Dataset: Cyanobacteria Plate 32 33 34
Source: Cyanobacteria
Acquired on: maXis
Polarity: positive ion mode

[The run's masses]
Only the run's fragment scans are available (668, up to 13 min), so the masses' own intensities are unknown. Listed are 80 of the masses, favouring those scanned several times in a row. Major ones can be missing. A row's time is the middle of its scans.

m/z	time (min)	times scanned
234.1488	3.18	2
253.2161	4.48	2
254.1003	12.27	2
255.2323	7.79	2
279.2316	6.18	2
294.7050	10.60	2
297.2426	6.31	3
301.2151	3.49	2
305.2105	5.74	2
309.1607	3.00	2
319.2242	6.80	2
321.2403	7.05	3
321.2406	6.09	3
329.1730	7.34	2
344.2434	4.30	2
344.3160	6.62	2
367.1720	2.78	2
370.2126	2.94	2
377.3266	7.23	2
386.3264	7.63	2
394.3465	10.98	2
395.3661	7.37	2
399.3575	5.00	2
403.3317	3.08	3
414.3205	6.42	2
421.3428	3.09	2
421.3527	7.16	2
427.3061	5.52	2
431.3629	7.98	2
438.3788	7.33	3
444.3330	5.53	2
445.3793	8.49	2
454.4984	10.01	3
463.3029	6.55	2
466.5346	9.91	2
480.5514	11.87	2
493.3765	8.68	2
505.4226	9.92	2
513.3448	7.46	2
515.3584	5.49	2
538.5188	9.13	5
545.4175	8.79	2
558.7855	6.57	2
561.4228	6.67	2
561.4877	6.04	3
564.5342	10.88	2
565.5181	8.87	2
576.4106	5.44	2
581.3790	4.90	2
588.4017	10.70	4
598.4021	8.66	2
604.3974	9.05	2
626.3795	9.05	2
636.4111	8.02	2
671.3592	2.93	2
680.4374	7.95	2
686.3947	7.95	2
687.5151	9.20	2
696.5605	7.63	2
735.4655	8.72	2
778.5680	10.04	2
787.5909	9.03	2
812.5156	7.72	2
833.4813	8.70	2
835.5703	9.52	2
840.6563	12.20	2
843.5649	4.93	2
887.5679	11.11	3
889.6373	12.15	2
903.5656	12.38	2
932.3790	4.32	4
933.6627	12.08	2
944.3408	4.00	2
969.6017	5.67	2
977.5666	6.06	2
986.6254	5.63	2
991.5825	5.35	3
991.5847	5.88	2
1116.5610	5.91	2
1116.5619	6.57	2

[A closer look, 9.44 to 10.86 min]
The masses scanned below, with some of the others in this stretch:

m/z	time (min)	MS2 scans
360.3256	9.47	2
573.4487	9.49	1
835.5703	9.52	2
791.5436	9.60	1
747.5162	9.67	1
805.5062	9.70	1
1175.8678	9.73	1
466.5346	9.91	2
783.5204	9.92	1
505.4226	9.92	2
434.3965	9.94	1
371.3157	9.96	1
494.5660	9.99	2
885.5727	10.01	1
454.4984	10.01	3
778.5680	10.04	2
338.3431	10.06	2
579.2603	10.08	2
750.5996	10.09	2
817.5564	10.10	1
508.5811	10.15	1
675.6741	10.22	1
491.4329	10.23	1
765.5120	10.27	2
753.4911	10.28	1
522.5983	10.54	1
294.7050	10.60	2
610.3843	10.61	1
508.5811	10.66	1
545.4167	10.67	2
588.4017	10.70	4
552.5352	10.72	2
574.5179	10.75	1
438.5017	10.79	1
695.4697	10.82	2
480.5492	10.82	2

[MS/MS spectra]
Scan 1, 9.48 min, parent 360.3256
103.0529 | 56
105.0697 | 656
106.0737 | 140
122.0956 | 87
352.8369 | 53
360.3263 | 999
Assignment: [M+H]+ of C24H41NO; probably C16 0 N-Acyl 2-phenylethylamine, CCCCCCCCCCCCCCCC(=O)NCCc1ccccc1 or a near isomer. Confidence 0.80. Class: Fatty Acyls.
Annotated peaks: m/z 360.3263 precursor; m/z 122.0956 C8H12N+; m/z 105.0697 C8H9+

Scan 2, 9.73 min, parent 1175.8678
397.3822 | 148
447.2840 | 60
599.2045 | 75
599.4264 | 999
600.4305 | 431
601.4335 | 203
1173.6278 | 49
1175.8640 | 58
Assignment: The ion is C70H120NaO12+. Some main peaks are unassigned, so the spectrum may be mixed.

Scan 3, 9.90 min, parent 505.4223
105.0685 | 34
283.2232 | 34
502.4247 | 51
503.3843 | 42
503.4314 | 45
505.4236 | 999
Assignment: Best ion formula, uncertain: C30H58NaO4+. This ion alone may not settle the call.

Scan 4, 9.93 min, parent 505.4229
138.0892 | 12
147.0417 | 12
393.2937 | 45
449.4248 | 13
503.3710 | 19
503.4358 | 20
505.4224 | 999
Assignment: The ion is C30H58NaO4+. This ion alone may not settle the call.

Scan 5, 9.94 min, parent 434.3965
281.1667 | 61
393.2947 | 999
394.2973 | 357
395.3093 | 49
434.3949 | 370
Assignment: The ion is C26H53NNaO2+. This ion alone may not settle the call. Some main peaks are unassigned, so the spectrum may be mixed.

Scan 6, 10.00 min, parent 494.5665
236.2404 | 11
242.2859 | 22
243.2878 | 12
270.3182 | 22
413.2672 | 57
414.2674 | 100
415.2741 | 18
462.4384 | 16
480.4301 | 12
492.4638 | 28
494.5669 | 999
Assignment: Best ion formula, uncertain: C34H72N+. A better scan would help confirm this.

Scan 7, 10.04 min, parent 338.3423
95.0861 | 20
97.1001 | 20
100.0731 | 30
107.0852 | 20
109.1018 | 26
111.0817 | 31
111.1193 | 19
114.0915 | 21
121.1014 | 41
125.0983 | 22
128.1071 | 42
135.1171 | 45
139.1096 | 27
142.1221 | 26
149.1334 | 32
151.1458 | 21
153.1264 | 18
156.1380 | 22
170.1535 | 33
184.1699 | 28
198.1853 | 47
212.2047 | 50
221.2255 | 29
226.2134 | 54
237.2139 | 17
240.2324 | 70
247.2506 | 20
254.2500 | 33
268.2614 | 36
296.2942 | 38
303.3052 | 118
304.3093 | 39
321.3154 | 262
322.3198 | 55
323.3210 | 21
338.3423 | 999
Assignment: A weak lead: FA 22:1 amide, C22H43NO, [M+H]+. Confidence 0.54.
Annotated peaks: m/z 338.3423 precursor; m/z 321.3154 C22H41O+; m/z 303.3052 C22H39+; m/z 296.2942 C19H38NO+; m/z 268.2614 C17H34NO+; m/z 240.2324 C15H30NO+; m/z 221.2255 C16H29+; m/z 198.1853 C12H24NO+; m/z 184.1699 C11H22NO+; m/z 170.1535 C10H20NO+; m/z 156.1380 C9H18NO+; m/z 153.1264 C10H17O+; m/z 149.1334 C11H17+; m/z 142.1221 C8H16NO+; m/z 135.1171 C10H15+; m/z 128.1071 C7H14NO+; m/z 121.1014 C9H13+; m/z 114.0915 C6H12NO+; m/z 109.1018 C8H13+; m/z 107.0852 C8H11+; m/z 97.1001 C7H13+; m/z 95.0861 C7H11+

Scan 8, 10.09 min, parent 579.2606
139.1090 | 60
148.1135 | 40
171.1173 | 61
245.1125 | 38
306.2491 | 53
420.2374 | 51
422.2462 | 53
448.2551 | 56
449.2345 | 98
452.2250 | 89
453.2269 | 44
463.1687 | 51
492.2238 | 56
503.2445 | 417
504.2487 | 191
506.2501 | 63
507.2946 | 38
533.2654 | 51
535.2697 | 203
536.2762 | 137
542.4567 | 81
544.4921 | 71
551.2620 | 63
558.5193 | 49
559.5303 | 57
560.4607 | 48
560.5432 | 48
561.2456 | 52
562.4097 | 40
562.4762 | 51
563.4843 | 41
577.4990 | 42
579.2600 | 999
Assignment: Neutral losses: CO to 551.2620, CO2 to 535.2697. By mass alone: 171.1173 C13H15+.

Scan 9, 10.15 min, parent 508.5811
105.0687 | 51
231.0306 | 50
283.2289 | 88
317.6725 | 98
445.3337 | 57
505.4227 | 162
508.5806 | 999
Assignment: Best ion formula, uncertain: C35H74N+. A better scan would help confirm this.

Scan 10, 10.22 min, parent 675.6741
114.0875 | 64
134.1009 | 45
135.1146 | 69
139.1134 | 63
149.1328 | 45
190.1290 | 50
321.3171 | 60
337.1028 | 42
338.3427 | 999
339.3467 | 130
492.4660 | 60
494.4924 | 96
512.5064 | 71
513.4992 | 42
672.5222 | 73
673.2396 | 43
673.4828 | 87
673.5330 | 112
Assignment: Possibly a dimer of the ion at 338.3427. Formula candidates: C44H87N2O2+ 0.15.

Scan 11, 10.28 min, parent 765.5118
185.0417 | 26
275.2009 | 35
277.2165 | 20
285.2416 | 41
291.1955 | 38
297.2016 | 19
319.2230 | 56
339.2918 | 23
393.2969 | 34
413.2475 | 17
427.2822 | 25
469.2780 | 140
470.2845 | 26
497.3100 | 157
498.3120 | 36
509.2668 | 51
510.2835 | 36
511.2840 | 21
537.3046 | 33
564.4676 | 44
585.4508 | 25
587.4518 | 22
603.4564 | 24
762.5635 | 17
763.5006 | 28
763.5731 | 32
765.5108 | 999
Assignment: Neutral losses: C6H10O5 to 603.4564, C6H12O6 to 585.4508.

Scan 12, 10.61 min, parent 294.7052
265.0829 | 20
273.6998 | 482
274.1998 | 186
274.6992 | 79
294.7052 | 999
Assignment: Reads as inorganic or metal-containing ion. A better scan would help confirm this. Confidence 0.64.

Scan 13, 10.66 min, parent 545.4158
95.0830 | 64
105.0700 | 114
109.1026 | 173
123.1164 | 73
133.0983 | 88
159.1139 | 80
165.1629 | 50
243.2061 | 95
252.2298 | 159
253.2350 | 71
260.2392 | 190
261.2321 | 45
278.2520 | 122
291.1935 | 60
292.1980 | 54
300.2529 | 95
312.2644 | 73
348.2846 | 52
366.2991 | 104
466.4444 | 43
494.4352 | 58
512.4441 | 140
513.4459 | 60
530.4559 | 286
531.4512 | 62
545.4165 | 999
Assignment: By mass alone: 123.1164 C9H15+, 105.0700 C8H9+.

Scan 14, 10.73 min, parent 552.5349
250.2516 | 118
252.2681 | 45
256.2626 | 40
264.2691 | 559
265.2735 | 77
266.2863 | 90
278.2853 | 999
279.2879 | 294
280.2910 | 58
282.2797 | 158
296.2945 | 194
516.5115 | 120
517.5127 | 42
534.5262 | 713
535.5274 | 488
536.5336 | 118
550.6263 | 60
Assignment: Cer 35:1;O2, C35H69NO3, [M+H]+; ceramide by its class-specific fragments. Sum composition; the individual chains are not resolved.
Annotated peaks: m/z 534.5262 C35H68NO2+; m/z 516.5115 C35H66NO+; m/z 296.2945 C19H38NO+; m/z 282.2797 C18H36NO+; m/z 278.2853 C19H36N+; m/z 264.2691 C18H34N+; m/z 256.2626 C16H34NO+; m/z 252.2681 C17H34N+; m/z 250.2516 C17H32N+

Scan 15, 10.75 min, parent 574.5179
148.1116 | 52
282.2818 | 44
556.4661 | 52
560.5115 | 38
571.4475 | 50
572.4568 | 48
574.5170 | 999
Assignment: Appears at about the same time as scan 14, and together they fit one molecule, C35H69NO3, as [M+H]+ there and [M+Na]+ here. The ion is then C35H69NNaO3+.

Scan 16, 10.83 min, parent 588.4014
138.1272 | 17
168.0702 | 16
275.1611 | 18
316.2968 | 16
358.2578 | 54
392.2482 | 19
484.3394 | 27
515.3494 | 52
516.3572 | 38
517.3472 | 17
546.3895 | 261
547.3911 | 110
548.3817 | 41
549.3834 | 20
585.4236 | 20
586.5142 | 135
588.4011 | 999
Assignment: Neutral losses: C2H2O to 546.3895. By mass alone: 138.1272 C9H16N+.

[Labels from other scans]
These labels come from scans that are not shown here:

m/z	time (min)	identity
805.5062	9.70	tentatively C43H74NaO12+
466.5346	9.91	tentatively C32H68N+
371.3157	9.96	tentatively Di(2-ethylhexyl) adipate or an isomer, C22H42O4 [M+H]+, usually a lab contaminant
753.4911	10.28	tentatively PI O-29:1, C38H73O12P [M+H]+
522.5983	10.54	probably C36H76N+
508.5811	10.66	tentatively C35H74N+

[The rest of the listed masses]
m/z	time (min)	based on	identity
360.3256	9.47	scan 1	likely C16 0 N-Acyl 2-phenylethylamine or an isomer, C24H41NO [M+H]+
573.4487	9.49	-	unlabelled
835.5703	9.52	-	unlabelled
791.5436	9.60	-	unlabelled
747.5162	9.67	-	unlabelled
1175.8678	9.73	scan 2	probably C70H120NaO12+ (the spectrum may be mixed)
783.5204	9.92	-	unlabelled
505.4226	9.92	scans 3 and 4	tentatively C30H58NaO4+
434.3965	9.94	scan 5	probably C26H53NNaO2+ (the spectrum may be mixed)
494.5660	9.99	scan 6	tentatively C34H72N+
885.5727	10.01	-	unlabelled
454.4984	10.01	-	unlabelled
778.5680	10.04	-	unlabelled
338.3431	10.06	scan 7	tentatively FA 22:1 amide, C22H43NO [M+H]+, usually a lab contaminant
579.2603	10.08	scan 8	unlabelled
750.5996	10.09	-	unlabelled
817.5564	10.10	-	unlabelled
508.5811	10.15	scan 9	tentatively C35H74N+
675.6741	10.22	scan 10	unlabelled
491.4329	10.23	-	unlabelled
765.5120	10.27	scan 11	unlabelled
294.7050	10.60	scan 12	probably an inorganic or metal-containing ion
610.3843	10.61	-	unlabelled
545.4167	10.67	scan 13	unlabelled
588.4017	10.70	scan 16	unlabelled
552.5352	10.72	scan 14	Cer 35:1;O2, C35H69NO3 [M+H]+
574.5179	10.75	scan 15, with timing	probably [M+Na]+ of the molecule that gives 552.5352 (Cer 35:1;O2)
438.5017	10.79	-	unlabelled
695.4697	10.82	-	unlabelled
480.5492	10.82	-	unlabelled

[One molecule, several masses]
- At 10.72 min, 2 masses probably come from one molecule, Cer 35:1;O2 (C35H69NO3): 552.5352 [M+H]+ and 574.5179 [M+Na]+.